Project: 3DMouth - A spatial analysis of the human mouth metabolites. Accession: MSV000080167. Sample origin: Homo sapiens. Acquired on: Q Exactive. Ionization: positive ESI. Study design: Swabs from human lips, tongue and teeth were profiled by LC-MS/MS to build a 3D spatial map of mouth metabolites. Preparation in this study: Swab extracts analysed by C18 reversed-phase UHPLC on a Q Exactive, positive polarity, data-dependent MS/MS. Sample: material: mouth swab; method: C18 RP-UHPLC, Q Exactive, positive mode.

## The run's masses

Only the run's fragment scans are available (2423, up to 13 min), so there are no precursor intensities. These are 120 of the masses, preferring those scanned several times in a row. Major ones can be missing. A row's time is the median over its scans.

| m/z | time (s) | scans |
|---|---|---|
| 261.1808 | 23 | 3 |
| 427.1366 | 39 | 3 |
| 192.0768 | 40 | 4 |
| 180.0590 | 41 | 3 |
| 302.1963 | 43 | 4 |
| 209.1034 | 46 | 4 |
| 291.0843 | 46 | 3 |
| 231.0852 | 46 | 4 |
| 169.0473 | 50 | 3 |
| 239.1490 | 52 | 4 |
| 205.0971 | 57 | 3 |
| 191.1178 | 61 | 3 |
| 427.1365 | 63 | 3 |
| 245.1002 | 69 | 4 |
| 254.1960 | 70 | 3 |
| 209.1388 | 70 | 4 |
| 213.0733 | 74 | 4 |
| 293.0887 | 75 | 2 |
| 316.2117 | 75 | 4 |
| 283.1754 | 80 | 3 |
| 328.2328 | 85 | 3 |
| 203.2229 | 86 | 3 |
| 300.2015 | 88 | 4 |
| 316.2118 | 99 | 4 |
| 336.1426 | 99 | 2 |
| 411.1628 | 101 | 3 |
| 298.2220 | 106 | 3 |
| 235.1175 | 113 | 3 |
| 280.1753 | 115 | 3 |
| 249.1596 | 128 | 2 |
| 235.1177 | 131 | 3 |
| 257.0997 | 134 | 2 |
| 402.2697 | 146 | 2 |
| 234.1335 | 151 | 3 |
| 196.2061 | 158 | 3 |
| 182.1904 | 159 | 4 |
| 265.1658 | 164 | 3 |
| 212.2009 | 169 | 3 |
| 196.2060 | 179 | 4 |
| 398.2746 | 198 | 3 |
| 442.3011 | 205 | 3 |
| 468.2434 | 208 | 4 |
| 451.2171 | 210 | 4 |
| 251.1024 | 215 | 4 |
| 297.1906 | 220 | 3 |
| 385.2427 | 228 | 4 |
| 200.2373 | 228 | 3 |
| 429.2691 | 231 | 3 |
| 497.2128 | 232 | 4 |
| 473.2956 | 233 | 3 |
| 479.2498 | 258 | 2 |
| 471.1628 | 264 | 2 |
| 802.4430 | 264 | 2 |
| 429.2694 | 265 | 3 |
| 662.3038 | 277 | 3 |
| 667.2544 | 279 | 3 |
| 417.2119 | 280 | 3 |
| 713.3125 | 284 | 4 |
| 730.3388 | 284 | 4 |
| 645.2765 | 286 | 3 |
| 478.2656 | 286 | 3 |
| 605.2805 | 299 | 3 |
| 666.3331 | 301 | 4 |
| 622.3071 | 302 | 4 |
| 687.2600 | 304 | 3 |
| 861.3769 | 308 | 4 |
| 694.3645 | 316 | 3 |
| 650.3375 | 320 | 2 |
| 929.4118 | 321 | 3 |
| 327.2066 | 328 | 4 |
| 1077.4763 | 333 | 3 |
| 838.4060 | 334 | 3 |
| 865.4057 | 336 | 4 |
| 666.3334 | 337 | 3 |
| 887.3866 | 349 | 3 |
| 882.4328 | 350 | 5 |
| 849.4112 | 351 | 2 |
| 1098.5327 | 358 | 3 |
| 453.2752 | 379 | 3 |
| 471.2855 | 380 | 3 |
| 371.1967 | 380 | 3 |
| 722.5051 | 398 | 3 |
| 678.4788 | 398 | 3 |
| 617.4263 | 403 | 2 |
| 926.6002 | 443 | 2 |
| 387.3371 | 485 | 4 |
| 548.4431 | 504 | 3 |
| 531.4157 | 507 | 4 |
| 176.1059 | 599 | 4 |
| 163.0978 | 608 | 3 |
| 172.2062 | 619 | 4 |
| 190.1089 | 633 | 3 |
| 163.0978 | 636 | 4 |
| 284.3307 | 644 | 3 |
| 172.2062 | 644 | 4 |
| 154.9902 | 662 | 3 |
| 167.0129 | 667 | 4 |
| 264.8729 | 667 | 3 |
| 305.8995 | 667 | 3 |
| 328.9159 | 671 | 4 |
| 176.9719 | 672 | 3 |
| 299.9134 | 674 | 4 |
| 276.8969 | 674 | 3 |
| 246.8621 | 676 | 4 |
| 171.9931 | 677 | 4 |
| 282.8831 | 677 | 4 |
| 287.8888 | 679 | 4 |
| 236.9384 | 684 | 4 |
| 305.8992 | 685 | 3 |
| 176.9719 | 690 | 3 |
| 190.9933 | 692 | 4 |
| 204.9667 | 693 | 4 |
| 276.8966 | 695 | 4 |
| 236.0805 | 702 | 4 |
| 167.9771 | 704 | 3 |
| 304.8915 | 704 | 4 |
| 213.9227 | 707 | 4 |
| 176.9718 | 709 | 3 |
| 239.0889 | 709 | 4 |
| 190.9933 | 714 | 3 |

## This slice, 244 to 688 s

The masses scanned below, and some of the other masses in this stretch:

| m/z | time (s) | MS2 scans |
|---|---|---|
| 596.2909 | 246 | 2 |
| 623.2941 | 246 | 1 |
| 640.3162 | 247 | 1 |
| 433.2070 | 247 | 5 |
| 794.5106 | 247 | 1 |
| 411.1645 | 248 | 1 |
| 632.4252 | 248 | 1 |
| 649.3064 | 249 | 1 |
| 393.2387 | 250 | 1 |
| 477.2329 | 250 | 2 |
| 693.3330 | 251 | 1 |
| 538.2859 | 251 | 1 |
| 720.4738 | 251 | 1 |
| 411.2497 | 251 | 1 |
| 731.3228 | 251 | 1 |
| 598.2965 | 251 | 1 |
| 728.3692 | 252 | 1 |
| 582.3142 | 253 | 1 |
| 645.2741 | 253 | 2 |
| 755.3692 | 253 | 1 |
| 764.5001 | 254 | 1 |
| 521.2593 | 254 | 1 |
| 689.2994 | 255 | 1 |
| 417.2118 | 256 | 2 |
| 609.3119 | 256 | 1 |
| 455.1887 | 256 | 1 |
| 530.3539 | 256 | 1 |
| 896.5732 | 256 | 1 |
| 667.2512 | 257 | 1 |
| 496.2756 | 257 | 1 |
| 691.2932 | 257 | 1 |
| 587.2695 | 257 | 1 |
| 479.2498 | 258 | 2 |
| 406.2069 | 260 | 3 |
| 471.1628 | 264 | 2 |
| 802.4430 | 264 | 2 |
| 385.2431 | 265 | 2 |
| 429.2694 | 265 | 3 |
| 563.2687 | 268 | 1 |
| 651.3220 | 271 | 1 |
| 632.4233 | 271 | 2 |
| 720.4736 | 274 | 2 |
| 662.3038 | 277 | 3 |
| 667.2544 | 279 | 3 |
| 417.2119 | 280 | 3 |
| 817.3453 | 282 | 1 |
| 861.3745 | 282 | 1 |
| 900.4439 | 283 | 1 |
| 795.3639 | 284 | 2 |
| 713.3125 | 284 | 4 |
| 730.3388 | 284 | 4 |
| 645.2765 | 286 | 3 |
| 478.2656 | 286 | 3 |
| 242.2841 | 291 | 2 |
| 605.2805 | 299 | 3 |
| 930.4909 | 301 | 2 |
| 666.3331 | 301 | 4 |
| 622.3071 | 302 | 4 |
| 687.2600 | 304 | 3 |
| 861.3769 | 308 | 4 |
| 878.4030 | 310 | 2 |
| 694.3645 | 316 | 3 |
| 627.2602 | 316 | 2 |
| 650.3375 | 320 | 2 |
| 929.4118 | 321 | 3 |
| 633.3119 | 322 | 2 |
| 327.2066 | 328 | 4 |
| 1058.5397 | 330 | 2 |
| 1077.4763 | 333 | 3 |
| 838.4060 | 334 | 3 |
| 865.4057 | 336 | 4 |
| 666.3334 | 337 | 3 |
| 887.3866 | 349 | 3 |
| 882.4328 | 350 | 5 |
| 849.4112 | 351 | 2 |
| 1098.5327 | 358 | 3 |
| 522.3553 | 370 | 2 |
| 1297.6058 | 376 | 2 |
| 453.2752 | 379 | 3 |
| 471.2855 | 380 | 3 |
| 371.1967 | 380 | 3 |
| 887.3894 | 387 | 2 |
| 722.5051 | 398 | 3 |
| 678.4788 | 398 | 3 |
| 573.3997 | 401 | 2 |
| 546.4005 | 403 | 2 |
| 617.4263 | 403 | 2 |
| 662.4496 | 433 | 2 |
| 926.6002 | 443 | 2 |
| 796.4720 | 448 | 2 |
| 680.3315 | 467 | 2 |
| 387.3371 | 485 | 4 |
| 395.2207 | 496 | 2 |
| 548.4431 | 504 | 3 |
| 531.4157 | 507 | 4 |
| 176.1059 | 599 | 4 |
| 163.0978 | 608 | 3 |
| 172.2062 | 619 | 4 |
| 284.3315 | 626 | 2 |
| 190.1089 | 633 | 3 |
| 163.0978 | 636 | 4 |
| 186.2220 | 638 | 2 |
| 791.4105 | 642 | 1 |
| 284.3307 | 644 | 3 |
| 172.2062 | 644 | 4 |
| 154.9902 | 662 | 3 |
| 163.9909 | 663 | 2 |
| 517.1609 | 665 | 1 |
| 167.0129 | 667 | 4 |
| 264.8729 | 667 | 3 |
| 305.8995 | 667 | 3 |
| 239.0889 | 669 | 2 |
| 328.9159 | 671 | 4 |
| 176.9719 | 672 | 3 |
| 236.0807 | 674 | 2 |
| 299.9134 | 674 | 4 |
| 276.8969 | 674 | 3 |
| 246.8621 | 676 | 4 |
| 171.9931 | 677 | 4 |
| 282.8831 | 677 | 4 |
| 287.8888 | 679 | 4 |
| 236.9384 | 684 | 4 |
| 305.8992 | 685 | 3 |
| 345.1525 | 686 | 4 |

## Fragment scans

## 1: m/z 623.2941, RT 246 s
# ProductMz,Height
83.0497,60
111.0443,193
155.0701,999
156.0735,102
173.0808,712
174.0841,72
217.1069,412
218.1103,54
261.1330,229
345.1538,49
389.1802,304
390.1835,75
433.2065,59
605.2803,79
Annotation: Ion C28H47O15+, likely [M+H]+ of C28H46O15; structure open.
Peak assignments:
- m/z 605.2803 C28H45O14+
- m/z 433.2065 C20H33O10+
- m/z 389.1802 C18H29O9+
- m/z 345.1538 C16H25O8+
- m/z 261.1330 C12H21O6+
- m/z 111.0443 C6H7O2+
- m/z 83.0497 C5H7O+

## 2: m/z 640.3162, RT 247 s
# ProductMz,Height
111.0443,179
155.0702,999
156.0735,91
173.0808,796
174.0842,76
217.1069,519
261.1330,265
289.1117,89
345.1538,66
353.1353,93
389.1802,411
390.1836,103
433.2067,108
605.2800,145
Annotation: Appears at about the same time as scan 1, and together they fit one molecule, C28H46O15, as [M+H]+ there and [M+NH4]+ here. The ion is then C28H50NO15+.
Peak assignments:
- m/z 605.2800 C28H45O14+
- m/z 433.2067 C20H33O10+
- m/z 389.1802 C18H29O9+
- m/z 345.1538 C16H25O8+
- m/z 289.1117 C9H21O10+
- m/z 261.1330 C12H21O6+
- m/z 111.0443 C6H7O2+

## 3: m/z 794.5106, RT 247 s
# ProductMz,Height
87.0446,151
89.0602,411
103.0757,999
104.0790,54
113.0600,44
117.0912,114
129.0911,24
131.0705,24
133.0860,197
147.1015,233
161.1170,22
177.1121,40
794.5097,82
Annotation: Tentative composition C36H76NO17+.
Possible structures for C36H72O17 [M+NH4]+ (probability):
- C=CCOCCOCCOCCOCCOCCOCCOCCOCCOCCOCCOCCOCCOCCOCCOCCOCCOC: 0.39
- C=COCCCOCCOCCOCCOCCOCCOCCOCCOCCOCCOCCOCCOCCOCCOCCOCCOC: 0.06
- not listed: 0.55
Peak assignments:
- m/z 794.5097 C36H76NO17+ precursor
- m/z 177.1121 C8H17O4+
- m/z 147.1015 C7H15O3+
- m/z 117.0912 C6H13O2+
- m/z 113.0600 C6H9O2+
- m/z 103.0757 C5H11O2+
- m/z 89.0602 C4H9O2+
- m/z 87.0446 C4H7O2+

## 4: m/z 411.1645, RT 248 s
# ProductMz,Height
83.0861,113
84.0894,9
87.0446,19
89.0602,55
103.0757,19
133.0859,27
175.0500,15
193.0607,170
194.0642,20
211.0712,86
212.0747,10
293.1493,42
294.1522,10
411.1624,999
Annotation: The ion is C18H28NaO9+. This ion alone may not settle the call.

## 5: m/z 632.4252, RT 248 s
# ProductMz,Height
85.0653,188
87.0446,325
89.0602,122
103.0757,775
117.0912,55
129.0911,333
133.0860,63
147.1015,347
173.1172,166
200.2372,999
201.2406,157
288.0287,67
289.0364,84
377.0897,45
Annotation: Tentative composition C29H62NO13+. This scan alone may not settle the call.
Peak assignments:
- m/z 200.2372 C13H30N+
- m/z 173.1172 C9H17O3+
- m/z 147.1015 C7H15O3+
- m/z 129.0911 C7H13O2+
- m/z 117.0912 C6H13O2+
- m/z 103.0757 C5H11O2+
- m/z 89.0602 C4H9O2+
- m/z 87.0446 C4H7O2+
- m/z 85.0653 C5H9O+

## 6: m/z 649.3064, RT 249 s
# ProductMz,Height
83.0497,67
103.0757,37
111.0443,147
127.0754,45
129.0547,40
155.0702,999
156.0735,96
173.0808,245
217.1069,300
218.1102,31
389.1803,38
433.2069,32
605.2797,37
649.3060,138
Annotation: Tentative composition C30H49O15+.
Possible structures for C30H48O15 [M+H]+ (probability):
- O=C1CCCCC(=O)OCCOCCOC(=O)CCCCC(=O)OCCOCCOC(=O)CCCCC(=O)OCCOCCO1 (in silico): 0.22
- not listed: 0.78
Peak assignments:
- m/z 649.3060 C30H49O15+ precursor
- m/z 129.0547 C6H9O3+
- m/z 127.0754 C7H11O2+
- m/z 111.0443 C6H7O2+
- m/z 83.0497 C5H7O+

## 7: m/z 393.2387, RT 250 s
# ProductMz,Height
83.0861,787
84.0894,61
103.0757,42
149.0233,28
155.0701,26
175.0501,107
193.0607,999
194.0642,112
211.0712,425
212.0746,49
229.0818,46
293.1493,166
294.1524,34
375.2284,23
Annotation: Ranked ion formulas (unconfirmed): C21H33N2O5+ 0.71. The first would be C21H32N2O5 as [M+H]+. Under C21H33N2O5+: peaks explained: 293.1493 C15H21N2O4+, 229.0818 C9H13N2O5+, 211.0712 C9H11N2O4+, 193.0607 C9H9N2O3+, 175.0501 C9H7N2O2+, 103.0757 C5H11O2+, 83.0861 C6H11+. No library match.

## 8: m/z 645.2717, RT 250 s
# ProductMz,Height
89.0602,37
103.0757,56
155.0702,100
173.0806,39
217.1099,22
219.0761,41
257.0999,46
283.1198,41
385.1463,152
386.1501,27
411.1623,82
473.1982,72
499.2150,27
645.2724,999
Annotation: Ion C28H46NaO15+, likely [M+Na]+ of C28H46O15; structure open. This ion alone may not settle the call.
Peak assignments:
- m/z 645.2724 C28H46NaO15+ precursor
- m/z 499.2150 C22H36NaO11+
- m/z 473.1982 C20H34NaO11+
- m/z 411.1623 C18H28NaO9+
- m/z 385.1463 C16H26NaO9+
- m/z 283.1198 C14H19O6+
- m/z 257.0999 C10H18NaO6+
- m/z 103.0757 C5H11O2+
- m/z 89.0602 C4H9O2+

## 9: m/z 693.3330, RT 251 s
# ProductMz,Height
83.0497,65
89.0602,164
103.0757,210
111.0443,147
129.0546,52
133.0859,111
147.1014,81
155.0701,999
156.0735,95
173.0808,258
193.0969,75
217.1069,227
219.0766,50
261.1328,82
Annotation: Ion C32H53O16+, likely [M+H]+ of C32H52O16; structure open.
Peak assignments:
- m/z 261.1328 C12H21O6+
- m/z 147.1014 C7H15O3+
- m/z 129.0546 C6H9O3+
- m/z 111.0443 C6H7O2+
- m/z 103.0757 C5H11O2+
- m/z 89.0602 C4H9O2+
- m/z 83.0497 C5H7O+

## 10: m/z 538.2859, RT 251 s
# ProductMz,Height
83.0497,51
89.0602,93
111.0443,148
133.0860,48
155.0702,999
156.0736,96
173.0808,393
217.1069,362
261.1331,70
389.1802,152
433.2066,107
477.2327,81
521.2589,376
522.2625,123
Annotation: Ion C24H44NO12+, likely [M+NH4]+ of C24H40O12; structure open. Likely class: Carboxylic acids and derivatives.
Peak assignments:
- m/z 521.2589 C24H41O12+
- m/z 477.2327 C22H37O11+
- m/z 433.2066 C20H33O10+
- m/z 389.1802 C18H29O9+
- m/z 261.1331 C12H21O6+
- m/z 111.0443 C6H7O2+
- m/z 89.0602 C4H9O2+
- m/z 83.0497 C5H7O+

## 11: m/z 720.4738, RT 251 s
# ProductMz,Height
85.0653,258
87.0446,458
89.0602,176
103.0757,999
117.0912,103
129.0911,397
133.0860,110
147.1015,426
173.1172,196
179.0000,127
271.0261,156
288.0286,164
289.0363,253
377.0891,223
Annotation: Ion C33H70NO15+, likely [M+NH4]+ of C33H66O15; structure open.
Peak assignments:
- m/z 173.1172 C9H17O3+
- m/z 147.1015 C7H15O3+
- m/z 129.0911 C7H13O2+
- m/z 117.0912 C6H13O2+
- m/z 103.0757 C5H11O2+
- m/z 89.0602 C4H9O2+
- m/z 87.0446 C4H7O2+
- m/z 85.0653 C5H9O+

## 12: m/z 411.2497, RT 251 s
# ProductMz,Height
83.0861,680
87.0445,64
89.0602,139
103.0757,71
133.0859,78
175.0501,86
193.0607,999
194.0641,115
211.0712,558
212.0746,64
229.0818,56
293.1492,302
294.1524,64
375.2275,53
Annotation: Ranked ion formulas (unconfirmed): C21H35N2O6+ 0.70. The first would be C21H34N2O6 as [M+H]+. Under C21H35N2O6+: peaks explained: 375.2275 C21H31N2O4+, 293.1492 C15H21N2O4+, 229.0818 C9H13N2O5+, 211.0712 C9H11N2O4+, 193.0607 C9H9N2O3+, 175.0501 C9H7N2O2+, 103.0757 C5H11O2+, 87.0445 C4H7O2+, 83.0861 C6H11+. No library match.

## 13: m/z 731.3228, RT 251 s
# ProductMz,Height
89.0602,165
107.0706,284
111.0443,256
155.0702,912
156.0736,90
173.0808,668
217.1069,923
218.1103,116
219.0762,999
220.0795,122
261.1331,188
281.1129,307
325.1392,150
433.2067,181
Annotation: Low-mass fragments fit 107.0706 C4H11O3+, 89.0602 C4H9O2+. No confident formula. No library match.

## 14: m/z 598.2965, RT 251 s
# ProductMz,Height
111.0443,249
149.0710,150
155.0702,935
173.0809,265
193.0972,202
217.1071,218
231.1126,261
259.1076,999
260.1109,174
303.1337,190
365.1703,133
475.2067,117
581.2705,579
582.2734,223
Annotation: Tentative composition C28H44N3O11+.
Peak assignments:
- m/z 581.2705 C28H41N2O11+
- m/z 365.1703 C18H25N2O6+
- m/z 303.1337 C16H19N2O4+
- m/z 259.1076 C14H15N2O3+
- m/z 231.1126 C13H15N2O2+
- m/z 193.0972 C10H13N2O2+
- m/z 149.0710 C8H9N2O+
- m/z 111.0443 C6H7O2+

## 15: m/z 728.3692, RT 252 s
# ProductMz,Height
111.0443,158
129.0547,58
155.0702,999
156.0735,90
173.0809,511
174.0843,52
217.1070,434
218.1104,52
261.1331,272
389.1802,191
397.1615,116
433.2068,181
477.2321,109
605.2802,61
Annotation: Tentative composition C32H58NO17+.
Possible structures for C32H54O17 [M+NH4]+ (probability):
- O=C(CCCCC(=O)OCCOCCOC(=O)CCCCC(=O)OCCOCCOC(=O)CCCCC(=O)OCCOCCO)OCCO (in silico): 0.19
- not listed: 0.81
Peak assignments:
- m/z 477.2321 C22H37O11+
- m/z 433.2068 C20H33O10+
- m/z 397.1615 C30H21O+
- m/z 389.1802 C18H29O9+
- m/z 261.1331 C12H21O6+
- m/z 129.0547 C6H9O3+
- m/z 111.0443 C6H7O2+

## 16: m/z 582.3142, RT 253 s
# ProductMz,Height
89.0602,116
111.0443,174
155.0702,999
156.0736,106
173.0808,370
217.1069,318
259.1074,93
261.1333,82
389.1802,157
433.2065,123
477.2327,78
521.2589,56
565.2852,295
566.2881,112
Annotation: Tentative composition C26H48NO13+.
Peak assignments:
- m/z 565.2852 C26H45O13+
- m/z 521.2589 C24H41O12+
- m/z 477.2327 C22H37O11+
- m/z 433.2065 C20H33O10+
- m/z 389.1802 C18H29O9+
- m/z 261.1333 C12H21O6+
- m/z 111.0443 C6H7O2+
- m/z 89.0602 C4H9O2+

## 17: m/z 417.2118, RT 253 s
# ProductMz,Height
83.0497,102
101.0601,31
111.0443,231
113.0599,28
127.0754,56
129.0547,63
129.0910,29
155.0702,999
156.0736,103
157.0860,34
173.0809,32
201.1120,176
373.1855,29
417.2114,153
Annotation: Tentative composition C20H33O9+.
Peak assignments:
- m/z 417.2114 C20H33O9+ precursor
- m/z 201.1120 C10H17O4+
- m/z 129.0547 C6H9O3+
- m/z 127.0754 C7H11O2+
- m/z 111.0443 C6H7O2+
- m/z 83.0497 C5H7O+

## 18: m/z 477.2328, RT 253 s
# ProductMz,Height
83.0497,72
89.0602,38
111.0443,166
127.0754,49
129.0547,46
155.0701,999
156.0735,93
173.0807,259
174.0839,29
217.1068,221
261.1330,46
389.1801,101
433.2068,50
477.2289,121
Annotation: Ion C22H37O11+, likely [M+H]+ of C22H36O11; structure open.
Possible structures for C22H36O11 [M+H]+ (probability):
- O=C1CCCCC(=O)OCCOCCOC(=O)CCCCC(=O)OCCOCCOCCO1 (in silico): 0.20
- not listed: 0.80
Peak assignments:
- m/z 477.2289 C22H37O11+ precursor
- m/z 433.2068 C20H33O10+
- m/z 389.1801 C18H29O9+
- m/z 261.1330 C12H21O6+
- m/z 129.0547 C6H9O3+
- m/z 127.0754 C7H11O2+
- m/z 111.0443 C6H7O2+
- m/z 83.0497 C5H7O+

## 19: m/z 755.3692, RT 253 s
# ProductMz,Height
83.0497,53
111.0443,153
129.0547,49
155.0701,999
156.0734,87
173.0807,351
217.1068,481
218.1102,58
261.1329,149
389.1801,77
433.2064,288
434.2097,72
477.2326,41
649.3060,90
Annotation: Ion C34H59O18+, likely [M+H]+ of C34H58O18; structure open.
Peak assignments:
- m/z 649.3060 C30H49O15+
- m/z 477.2326 C22H37O11+
- m/z 433.2064 C20H33O10+
- m/z 389.1801 C18H29O9+
- m/z 261.1329 C12H21O6+
- m/z 129.0547 C6H9O3+
- m/z 111.0443 C6H7O2+
- m/z 83.0497 C5H7O+

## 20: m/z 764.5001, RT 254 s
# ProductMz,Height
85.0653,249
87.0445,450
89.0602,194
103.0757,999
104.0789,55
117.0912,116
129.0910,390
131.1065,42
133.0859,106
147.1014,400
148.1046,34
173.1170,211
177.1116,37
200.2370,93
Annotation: Ion C35H74NO16+, likely [M+NH4]+ of C35H70O16; structure open.
Peak assignments:
- m/z 200.2370 C13H30N+
- m/z 173.1170 C9H17O3+
- m/z 147.1014 C7H15O3+
- m/z 131.1065 C7H15O2+
- m/z 129.0910 C7H13O2+
- m/z 117.0912 C6H13O2+
- m/z 103.0757 C5H11O2+
- m/z 89.0602 C4H9O2+
- m/z 87.0445 C4H7O2+
- m/z 85.0653 C5H9O+

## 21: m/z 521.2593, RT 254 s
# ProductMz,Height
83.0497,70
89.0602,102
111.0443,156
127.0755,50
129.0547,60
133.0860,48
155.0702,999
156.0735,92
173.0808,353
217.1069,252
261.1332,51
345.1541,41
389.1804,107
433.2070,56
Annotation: Elutes with scan 10, and the two masses fit one molecule, C24H40O12, as [M+NH4]+ there and [M+H]+ here. So this ion is probably C24H41O12+.
Peak assignments:
- m/z 433.2070 C20H33O10+
- m/z 389.1804 C18H29O9+
- m/z 345.1541 C16H25O8+
- m/z 261.1332 C12H21O6+
- m/z 129.0547 C6H9O3+
- m/z 127.0755 C7H11O2+
- m/z 111.0443 C6H7O2+
- m/z 89.0602 C4H9O2+
- m/z 83.0497 C5H7O+

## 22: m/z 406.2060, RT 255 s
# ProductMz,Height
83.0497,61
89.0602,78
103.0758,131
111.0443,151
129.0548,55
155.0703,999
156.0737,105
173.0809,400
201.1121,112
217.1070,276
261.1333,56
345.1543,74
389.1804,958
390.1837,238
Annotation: [M+NH4]+ of C18H28O9; a weak lead is 1,4,7,14,17-pentaoxacyclotricosane-8,13,18,23-tetrone, O=C1CCCCC(=O)OCCOC(=O)CCCCC(=O)OCCOCCO1 or something close to it.
Possible structures for C18H28O9 [M+NH4]+ (probability):
- 1,4,7,14,17-pentaoxacyclotricosane-8,13,18,23-tetrone, O=C1CCCCC(=O)OCCOC(=O)CCCCC(=O)OCCOCCO1: 0.36
- not listed: 0.64
Peak assignments:
- m/z 389.1804 C18H29O9+
- m/z 345.1543 C16H25O8+
- m/z 261.1333 C12H21O6+
- m/z 201.1121 C10H17O4+
- m/z 129.0548 C6H9O3+
- m/z 111.0443 C6H7O2+
- m/z 103.0758 C5H11O2+
- m/z 89.0602 C4H9O2+
- m/z 83.0497 C5H7O+

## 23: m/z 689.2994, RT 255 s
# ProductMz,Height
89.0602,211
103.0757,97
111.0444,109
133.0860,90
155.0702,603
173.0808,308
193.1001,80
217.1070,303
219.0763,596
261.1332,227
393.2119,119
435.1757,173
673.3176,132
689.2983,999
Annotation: Tentative composition C30H50NaO16+.
Peak assignments:
- m/z 689.2983 C30H50NaO16+ precursor
- m/z 435.1757 C15H31O14+
- m/z 111.0444 C6H7O2+
- m/z 103.0757 C5H11O2+
- m/z 89.0602 C4H9O2+

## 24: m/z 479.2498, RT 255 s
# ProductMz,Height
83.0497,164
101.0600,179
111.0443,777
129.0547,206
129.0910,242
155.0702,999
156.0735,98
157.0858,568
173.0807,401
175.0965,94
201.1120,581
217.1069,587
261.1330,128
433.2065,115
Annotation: Ion C22H39O11+, likely [M+H]+ of C22H38O11; structure open.
Possible structures for C22H38O11 [M+H]+ (probability):
- CCOC(=O)CCCCC(=O)OCCOCCOCCOC(=O)CCCCC(=O)OCCO (in silico): 0.07
- CCOC(=O)CCCCC(=O)OCCOCCOC(=O)CCCCC(=O)OCCOCCO (in silico): 0.03
- not listed: 0.90
Peak assignments:
- m/z 433.2065 C20H33O10+
- m/z 261.1330 C12H21O6+
- m/z 201.1120 C10H17O4+
- m/z 175.0965 C8H15O4+
- m/z 157.0858 C8H13O3+
- m/z 129.0910 C7H13O2+
- m/z 129.0547 C6H9O3+
- m/z 111.0443 C6H7O2+
- m/z 101.0600 C5H9O2+
- m/z 83.0497 C5H7O+

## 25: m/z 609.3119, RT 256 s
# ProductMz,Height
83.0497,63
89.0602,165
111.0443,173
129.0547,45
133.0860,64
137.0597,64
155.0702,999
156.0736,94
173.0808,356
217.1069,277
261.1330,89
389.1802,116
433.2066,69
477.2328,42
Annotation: Tentative composition C28H49O14+.
Peak assignments:
- m/z 477.2328 C22H37O11+
- m/z 433.2066 C20H33O10+
- m/z 389.1802 C18H29O9+
- m/z 261.1330 C12H21O6+
- m/z 137.0597 C8H9O2+
- m/z 129.0547 C6H9O3+
- m/z 111.0443 C6H7O2+
- m/z 89.0602 C4H9O2+
- m/z 83.0497 C5H7O+

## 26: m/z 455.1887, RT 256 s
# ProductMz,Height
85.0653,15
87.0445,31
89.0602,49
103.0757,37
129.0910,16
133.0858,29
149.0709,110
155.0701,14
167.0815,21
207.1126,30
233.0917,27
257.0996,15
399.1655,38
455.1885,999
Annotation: Ion C20H32NaO10+, likely [M+Na]+ of C20H32O10; structure open. This ion alone may not settle the call.
Peak assignments:
- m/z 455.1885 C20H32NaO10+ precursor
- m/z 257.0996 C10H18NaO6+
- m/z 129.0910 C7H13O2+
- m/z 103.0757 C5H11O2+
- m/z 89.0602 C4H9O2+
- m/z 87.0445 C4H7O2+
- m/z 85.0653 C5H9O+

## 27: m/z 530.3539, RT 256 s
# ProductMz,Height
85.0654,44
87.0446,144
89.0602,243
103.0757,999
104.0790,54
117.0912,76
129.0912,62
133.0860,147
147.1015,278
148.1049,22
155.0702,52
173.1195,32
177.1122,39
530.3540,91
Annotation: Tentatively C=CCOCCOCCOCCOCCOCCOCCOCCOCCOCCOCCOC (C24H48O11, [M+NH4]+). Likely class: Organooxygen compounds.
Possible structures for C24H48O11 [M+NH4]+ (probability):
- C=CCOCCOCCOCCOCCOCCOCCOCCOCCOCCOCCOC: 0.54
- C=COCCCOCCOCCOCCOCCOCCOCCOCCOCCOCCOC: 0.03
- not listed: 0.43
Peak assignments:
- m/z 530.3540 C24H52NO11+ precursor
- m/z 147.1015 C7H15O3+
- m/z 129.0912 C7H13O2+
- m/z 117.0912 C6H13O2+
- m/z 103.0757 C5H11O2+
- m/z 89.0602 C4H9O2+
- m/z 87.0446 C4H7O2+
- m/z 85.0654 C5H9O+

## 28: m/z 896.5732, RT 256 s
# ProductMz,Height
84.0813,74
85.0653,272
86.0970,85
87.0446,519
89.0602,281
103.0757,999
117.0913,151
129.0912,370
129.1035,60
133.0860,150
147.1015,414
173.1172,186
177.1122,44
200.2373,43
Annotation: Low-mass fragments fit 129.1035 C6H13N2O+, 89.0602 C4H9O2+, 87.0446 C4H7O2+, 86.0970 C5H12N+, 84.0813 C5H10N+. No confident formula. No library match.

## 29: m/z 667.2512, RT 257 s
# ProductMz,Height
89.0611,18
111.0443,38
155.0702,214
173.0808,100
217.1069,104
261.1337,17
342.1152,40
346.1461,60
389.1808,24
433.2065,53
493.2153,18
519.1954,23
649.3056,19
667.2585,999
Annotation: Appears at about the same time as scan 8, and together they fit one molecule, C28H46O15, as [M+Na]+ there and [M+2Na-H]+ here. Without that clue: Low-mass fragments fit 89.0611 C4H9O2+. No confident formula. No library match.

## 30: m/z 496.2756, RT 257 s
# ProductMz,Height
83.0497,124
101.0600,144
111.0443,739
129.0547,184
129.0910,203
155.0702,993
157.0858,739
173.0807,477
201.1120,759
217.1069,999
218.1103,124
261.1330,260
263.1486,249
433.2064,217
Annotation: Elutes with scan 24, and the two masses fit one molecule, C22H38O11, as [M+H]+ there and [M+NH4]+ here. The ion is then C22H42NO11+.
Peak assignments:
- m/z 433.2064 C20H33O10+
- m/z 263.1486 C12H23O6+
- m/z 261.1330 C12H21O6+
- m/z 201.1120 C10H17O4+
- m/z 157.0858 C8H13O3+
- m/z 129.0910 C7H13O2+
- m/z 129.0547 C6H9O3+
- m/z 111.0443 C6H7O2+
- m/z 101.0600 C5H9O2+
- m/z 83.0497 C5H7O+

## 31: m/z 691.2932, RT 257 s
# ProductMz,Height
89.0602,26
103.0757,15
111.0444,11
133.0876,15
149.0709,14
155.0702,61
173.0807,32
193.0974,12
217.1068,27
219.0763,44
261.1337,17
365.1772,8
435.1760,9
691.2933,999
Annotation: Tentative composition C30H52KO15+. This ion alone may not settle the call.
Peak assignments:
- m/z 691.2933 C30H52KO15+ precursor
- m/z 435.1760 C21H32KO7+
- m/z 365.1772 C23H25O4+
- m/z 261.1337 C12H21O6+
- m/z 111.0444 C6H7O2+
- m/z 103.0757 C5H11O2+
- m/z 89.0602 C4H9O2+

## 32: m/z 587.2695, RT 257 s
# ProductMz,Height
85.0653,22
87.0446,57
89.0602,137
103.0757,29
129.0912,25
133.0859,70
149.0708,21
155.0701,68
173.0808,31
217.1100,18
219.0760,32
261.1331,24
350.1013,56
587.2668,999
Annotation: Tentative composition C26H44NaO13+. This ion alone may not settle the call.
Peak assignments:
- m/z 587.2668 C26H44NaO13+ precursor
- m/z 129.0912 C7H13O2+
- m/z 103.0757 C5H11O2+
- m/z 89.0602 C4H9O2+
- m/z 87.0446 C4H7O2+
- m/z 85.0653 C5H9O+

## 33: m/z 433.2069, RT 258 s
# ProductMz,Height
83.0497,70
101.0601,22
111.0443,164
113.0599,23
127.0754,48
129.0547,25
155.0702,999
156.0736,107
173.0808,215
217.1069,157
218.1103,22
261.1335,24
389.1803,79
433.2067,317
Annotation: Tentatively 1,4,7,14,17,20-hexaoxacyclohexacosane-8,13,21,26-tetrone, O=C1CCCCC(=O)OCCOCCOC(=O)CCCCC(=O)OCCOCCO1 (C20H32O10, [M+H]+).
Possible structures for C20H32O10 [M+H]+ (probability):
- 1,4,7,14,17,20-hexaoxacyclohexacosane-8,13,21,26-tetrone, O=C1CCCCC(=O)OCCOCCOC(=O)CCCCC(=O)OCCOCCO1: 0.67
- not listed: 0.33
Peak assignments:
- m/z 433.2067 C20H33O10+ precursor
- m/z 389.1803 C18H29O9+
- m/z 127.0754 C7H11O2+
- m/z 111.0443 C6H7O2+
- m/z 83.0497 C5H7O+

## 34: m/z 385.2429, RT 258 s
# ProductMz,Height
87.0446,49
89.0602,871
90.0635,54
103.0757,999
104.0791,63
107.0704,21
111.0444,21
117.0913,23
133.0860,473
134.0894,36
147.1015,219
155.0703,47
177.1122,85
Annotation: Tentatively COCCOCCOCCOCCOCCOCCOCCOCCO (C17H36O9, [M+H]+).
Possible structures for C17H36O9 [M+H]+ (probability):
- COCCOCCOCCOCCOCCOCCOCCOCCO: 0.53
- not listed: 0.47
Peak assignments:
- m/z 177.1122 C8H17O4+
- m/z 147.1015 C7H15O3+
- m/z 103.0757 C5H11O2+
- m/z 89.0602 C4H9O2+
- m/z 87.0446 C4H7O2+

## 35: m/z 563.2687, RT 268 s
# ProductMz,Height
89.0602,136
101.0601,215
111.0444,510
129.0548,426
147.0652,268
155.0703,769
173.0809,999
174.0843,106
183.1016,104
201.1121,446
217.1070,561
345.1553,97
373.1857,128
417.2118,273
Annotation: Ion C26H43O13+, likely [M+H]+ of C26H42O13; structure open.
Peak assignments:
- m/z 417.2118 C20H33O9+
- m/z 373.1857 C18H29O8+
- m/z 345.1553 C16H25O8+
- m/z 201.1121 C10H17O4+
- m/z 183.1016 C10H15O3+
- m/z 147.0652 C6H11O4+
- m/z 129.0548 C6H9O3+
- m/z 111.0444 C6H7O2+
- m/z 101.0601 C5H9O2+
- m/z 89.0602 C4H9O2+

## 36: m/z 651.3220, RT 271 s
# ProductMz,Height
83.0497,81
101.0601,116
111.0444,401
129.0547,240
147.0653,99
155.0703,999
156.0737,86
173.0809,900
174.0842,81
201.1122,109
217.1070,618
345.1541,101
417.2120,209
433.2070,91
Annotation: Ranked ion formulas (unconfirmed): C30H51O15+ 0.83. The first would be C30H50O15 as [M+H]+. Under C30H51O15+: fragment formulas: 433.2070 C20H33O10+, 417.2120 C20H33O9+, 345.1541 C16H25O8+, 201.1122 C10H17O4+, 147.0653 C6H11O4+, 129.0547 C6H9O3+, 111.0444 C6H7O2+, 101.0601 C5H9O2+, 83.0497 C5H7O+. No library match.

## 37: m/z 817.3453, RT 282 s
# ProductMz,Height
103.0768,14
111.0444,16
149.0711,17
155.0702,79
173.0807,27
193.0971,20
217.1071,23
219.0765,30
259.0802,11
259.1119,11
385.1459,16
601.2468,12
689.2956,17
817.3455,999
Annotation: Low-mass fragments fit 103.0768 C5H11O2+. No confident formula. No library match.

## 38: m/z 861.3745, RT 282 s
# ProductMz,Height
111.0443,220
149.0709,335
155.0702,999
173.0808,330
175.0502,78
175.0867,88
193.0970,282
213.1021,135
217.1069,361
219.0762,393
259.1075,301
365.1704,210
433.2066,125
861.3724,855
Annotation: No confident formula. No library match.

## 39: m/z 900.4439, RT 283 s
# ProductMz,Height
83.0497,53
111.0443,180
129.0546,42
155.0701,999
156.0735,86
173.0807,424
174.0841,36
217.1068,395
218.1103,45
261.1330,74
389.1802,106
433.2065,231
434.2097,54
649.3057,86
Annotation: Ion C40H70NO21+, likely [M+NH4]+ of C40H66O21; structure open.
Peak assignments:
- m/z 649.3057 C30H49O15+
- m/z 433.2065 C20H33O10+
- m/z 389.1802 C18H29O9+
- m/z 261.1330 C12H21O6+
- m/z 129.0546 C6H9O3+
- m/z 111.0443 C6H7O2+
- m/z 83.0497 C5H7O+

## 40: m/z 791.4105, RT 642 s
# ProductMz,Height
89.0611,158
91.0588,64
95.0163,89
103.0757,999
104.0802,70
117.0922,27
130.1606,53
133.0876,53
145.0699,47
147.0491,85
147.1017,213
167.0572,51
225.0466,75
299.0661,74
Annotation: Low-mass fragments fit 130.1606 C8H20N+, 89.0611 C4H9O2+. No confident formula. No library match.

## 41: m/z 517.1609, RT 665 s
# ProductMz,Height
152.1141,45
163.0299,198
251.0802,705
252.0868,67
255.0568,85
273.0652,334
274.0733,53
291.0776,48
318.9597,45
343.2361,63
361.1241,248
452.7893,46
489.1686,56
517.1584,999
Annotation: No confident formula. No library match.

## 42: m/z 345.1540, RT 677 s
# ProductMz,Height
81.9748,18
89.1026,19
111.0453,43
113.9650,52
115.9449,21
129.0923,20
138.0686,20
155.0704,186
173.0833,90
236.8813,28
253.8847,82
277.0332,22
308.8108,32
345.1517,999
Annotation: Low-mass fragments fit 129.0923 C7H13O2+, 111.0453 C6H7O2+. No confident formula. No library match.

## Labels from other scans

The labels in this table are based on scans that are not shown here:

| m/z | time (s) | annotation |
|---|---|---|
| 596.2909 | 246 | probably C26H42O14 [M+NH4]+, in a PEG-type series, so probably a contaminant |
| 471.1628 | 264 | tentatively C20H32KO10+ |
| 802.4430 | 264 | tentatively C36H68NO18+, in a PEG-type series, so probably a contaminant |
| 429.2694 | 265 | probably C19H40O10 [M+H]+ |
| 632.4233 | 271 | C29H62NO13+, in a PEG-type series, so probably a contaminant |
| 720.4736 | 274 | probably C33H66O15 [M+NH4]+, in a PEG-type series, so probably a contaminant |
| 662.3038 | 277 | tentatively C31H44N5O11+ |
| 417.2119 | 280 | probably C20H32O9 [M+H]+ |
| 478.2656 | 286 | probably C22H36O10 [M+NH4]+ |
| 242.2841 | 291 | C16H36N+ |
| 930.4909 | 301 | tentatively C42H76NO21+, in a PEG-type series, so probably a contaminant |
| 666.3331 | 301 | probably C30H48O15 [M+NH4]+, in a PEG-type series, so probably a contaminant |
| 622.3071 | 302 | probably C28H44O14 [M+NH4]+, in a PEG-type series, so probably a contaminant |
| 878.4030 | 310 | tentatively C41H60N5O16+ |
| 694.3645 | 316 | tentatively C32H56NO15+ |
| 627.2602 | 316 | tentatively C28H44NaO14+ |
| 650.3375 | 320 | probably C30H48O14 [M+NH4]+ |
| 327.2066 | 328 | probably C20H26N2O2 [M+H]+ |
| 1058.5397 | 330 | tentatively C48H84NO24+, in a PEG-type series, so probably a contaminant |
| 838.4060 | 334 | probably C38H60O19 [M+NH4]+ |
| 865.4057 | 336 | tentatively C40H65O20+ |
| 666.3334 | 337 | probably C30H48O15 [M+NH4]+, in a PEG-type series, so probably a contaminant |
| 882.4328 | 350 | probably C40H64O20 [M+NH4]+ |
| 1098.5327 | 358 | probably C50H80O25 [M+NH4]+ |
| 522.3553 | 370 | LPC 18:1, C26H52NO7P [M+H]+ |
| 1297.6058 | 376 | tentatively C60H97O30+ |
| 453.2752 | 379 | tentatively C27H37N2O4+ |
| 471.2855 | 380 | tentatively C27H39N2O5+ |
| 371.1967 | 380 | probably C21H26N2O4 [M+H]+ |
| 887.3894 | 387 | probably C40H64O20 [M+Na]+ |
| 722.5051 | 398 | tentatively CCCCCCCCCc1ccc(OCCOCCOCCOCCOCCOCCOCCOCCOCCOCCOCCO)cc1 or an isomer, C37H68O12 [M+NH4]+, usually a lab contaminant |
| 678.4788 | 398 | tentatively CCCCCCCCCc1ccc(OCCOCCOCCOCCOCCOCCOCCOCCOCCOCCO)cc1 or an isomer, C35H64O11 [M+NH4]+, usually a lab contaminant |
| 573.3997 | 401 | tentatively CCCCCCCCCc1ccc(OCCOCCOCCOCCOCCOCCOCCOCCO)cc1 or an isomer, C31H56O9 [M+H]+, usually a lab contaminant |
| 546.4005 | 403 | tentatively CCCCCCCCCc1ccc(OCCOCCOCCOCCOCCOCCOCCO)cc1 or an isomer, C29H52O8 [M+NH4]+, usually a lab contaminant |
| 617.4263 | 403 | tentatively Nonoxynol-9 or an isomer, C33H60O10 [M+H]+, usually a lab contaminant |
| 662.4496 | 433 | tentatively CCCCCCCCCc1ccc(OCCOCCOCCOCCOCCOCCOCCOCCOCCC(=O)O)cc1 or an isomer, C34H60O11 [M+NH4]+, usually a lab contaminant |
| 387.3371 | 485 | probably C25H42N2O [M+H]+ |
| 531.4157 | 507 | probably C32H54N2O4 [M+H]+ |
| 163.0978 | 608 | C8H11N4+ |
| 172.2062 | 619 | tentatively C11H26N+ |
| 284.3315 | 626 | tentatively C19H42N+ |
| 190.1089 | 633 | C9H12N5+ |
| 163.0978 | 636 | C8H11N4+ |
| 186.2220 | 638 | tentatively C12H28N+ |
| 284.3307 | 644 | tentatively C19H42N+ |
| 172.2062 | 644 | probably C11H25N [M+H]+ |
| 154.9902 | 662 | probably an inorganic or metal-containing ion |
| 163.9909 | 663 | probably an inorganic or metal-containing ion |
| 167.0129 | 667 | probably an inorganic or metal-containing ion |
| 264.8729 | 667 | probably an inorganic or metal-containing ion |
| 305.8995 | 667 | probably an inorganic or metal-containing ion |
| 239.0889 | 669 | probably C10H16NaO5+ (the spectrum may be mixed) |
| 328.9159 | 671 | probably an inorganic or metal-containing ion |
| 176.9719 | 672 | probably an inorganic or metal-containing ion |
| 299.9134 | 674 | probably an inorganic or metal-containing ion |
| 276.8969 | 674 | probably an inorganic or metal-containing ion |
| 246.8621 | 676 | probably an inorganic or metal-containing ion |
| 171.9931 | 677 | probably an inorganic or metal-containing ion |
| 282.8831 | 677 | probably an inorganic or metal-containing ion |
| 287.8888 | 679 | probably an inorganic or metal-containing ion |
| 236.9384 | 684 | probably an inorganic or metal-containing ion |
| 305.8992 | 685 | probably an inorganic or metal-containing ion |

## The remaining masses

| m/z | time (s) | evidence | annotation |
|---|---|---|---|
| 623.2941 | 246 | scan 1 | probably C28H46O15 [M+H]+ |
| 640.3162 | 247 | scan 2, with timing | probably [M+NH4]+ of the molecule that gives 623.2941 (C28H46O15) |
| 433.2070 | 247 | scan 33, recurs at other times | tentatively 1,4,7,14,17,20-hexaoxacyclohexacosane-8,13,21,26-tetrone, C20H32O10 [M+H]+, usually a lab contaminant (perhaps background, or a peak's tail) |
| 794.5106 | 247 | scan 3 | tentatively C36H76NO17+, in a PEG-type series, so probably a contaminant |
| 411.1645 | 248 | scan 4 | probably C18H28NaO9+ |
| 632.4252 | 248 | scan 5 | tentatively C29H62NO13+, in a PEG-type series, so probably a contaminant |
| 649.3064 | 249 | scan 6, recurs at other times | tentatively C30H49O15+ (perhaps background, or a peak's tail) |
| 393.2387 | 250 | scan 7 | unknown |
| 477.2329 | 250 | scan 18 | probably C22H36O11 [M+H]+, in a PEG-type series, so probably a contaminant |
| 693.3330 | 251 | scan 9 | probably C32H52O16 [M+H]+ |
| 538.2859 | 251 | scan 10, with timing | probably [M+NH4]+ of the molecule that gives 521.2593 (C24H40O12), in a PEG-type series, so probably a contaminant |
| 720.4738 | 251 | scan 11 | probably C33H66O15 [M+NH4]+, in a PEG-type series, so probably a contaminant |
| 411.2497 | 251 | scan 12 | unknown |
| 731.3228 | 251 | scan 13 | unknown |
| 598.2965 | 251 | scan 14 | tentatively C28H44N3O11+ |
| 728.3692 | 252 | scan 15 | tentatively C32H58NO17+, in a PEG-type series, so probably a contaminant |
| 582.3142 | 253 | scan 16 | tentatively C26H48NO13+, in a PEG-type series, so probably a contaminant |
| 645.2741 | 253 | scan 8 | probably C28H46O15 [M+Na]+ |
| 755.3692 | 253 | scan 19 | probably C34H58O18 [M+H]+ |
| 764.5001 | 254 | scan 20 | probably C35H70O16 [M+NH4]+, in a PEG-type series, so probably a contaminant |
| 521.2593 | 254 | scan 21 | probably C24H40O12 [M+H]+, in a PEG-type series, so probably a contaminant |
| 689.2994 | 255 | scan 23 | tentatively C30H50NaO16+ |
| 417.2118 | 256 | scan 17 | tentatively C20H33O9+ |
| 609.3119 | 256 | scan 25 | tentatively C28H49O14+, in a PEG-type series, so probably a contaminant |
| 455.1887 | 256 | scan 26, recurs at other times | probably C20H32O10 [M+Na]+ (perhaps background, or a peak's tail) |
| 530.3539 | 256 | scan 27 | tentatively C=CCOCCOCCOCCOCCOCCOCCOCCOCCOCCOCCOC, C24H48O11 [M+NH4]+, usually a lab contaminant |
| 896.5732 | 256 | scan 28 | unknown |
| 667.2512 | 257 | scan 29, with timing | probably [M+2Na-H]+ of the molecule that gives 645.2741 (C28H46O15) |
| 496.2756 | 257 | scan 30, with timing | probably [M+NH4]+ of the molecule that gives 479.2498 (C22H38O11) |
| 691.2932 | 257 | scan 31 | tentatively C30H52KO15+ |
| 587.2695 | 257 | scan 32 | tentatively C26H44NaO13+ |
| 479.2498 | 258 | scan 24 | probably C22H38O11 [M+H]+ |
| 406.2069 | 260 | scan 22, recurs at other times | tentatively 1,4,7,14,17-pentaoxacyclotricosane-8,13,18,23-tetrone or an isomer, C18H28O9 [M+NH4]+, usually a lab contaminant (perhaps background, or a peak's tail) |
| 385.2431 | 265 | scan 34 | tentatively COCCOCCOCCOCCOCCOCCOCCOCCO, C17H36O9 [M+H]+, usually a lab contaminant |
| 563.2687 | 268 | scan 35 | probably C26H42O13 [M+H]+ |
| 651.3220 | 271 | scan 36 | unknown |
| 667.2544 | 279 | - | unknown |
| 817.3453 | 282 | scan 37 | unknown |
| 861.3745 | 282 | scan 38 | unknown |
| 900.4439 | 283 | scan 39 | probably C40H66O21 [M+NH4]+ |
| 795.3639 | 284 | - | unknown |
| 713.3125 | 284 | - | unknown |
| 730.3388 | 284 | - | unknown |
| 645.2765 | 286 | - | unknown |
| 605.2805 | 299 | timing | probably [M+H]+ of the molecule that gives 622.3071 (C28H44O14), in a PEG-type series, so probably a contaminant |
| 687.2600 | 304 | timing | probably [M+K]+ of the molecule that gives 666.3331 (C30H48O15), in a PEG-type series, so probably a contaminant |
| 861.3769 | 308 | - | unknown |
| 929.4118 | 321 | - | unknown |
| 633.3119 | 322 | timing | probably [M+H]+ of the molecule that gives 650.3375 (C30H48O14) |
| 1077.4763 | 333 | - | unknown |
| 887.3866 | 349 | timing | probably [M+Na]+ of the molecule that gives 882.4328 (C40H64O20) |
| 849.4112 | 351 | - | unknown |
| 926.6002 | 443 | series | likely an ethoxylated polymer, one of a series with steps of C2H4O |
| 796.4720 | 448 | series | likely an ethoxylated polymer, one of a series with steps of C2H4O |
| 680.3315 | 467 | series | likely an ethoxylated polymer, one of a series with steps of C2H4O |
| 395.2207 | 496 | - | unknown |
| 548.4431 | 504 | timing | probably [M+NH4]+ of the molecule that gives 531.4157 (C32H54N2O4) |
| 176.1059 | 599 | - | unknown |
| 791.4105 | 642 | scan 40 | unknown |
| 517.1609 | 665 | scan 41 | unknown |
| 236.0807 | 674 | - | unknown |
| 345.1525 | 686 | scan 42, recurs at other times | unknown (perhaps background, or a peak's tail) |

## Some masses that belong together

- At 246 s, 2 masses probably come from one molecule, C28H46O15: 623.2941 [M+H]+ and 640.3162 [M+NH4]+.
- At 253 s, 2 masses probably come from one molecule, C28H46O15: 645.2741 [M+Na]+ and 667.2512 [M+2Na-H]+.
- At 254 s, 2 masses probably come from one molecule, C24H40O12, in a PEG-type series, so probably a contaminant: 521.2593 [M+H]+ and 538.2859 [M+NH4]+.
- At 258 s, 2 masses probably come from one molecule, C22H38O11: 479.2498 [M+H]+ and 496.2756 [M+NH4]+.
- At 301 s, 2 masses probably come from one molecule, C30H48O15, in a PEG-type series, so probably a contaminant: 666.3331 [M+NH4]+ and 687.2600 [M+K]+.
- At 302 s, 2 masses probably come from one molecule, C28H44O14, in a PEG-type series, so probably a contaminant: 622.3071 [M+NH4]+ and 605.2805 [M+H]+.
- At 320 s, 2 masses probably come from one molecule, C30H48O14: 650.3375 [M+NH4]+ and 633.3119 [M+H]+.
- At 350 s, 2 masses probably come from one molecule, C40H64O20: 882.4328 [M+NH4]+ and 887.3866 [M+Na]+.
- At 507 s, 2 masses probably come from one molecule, C32H54N2O4: 531.4157 [M+H]+ and 548.4431 [M+NH4]+.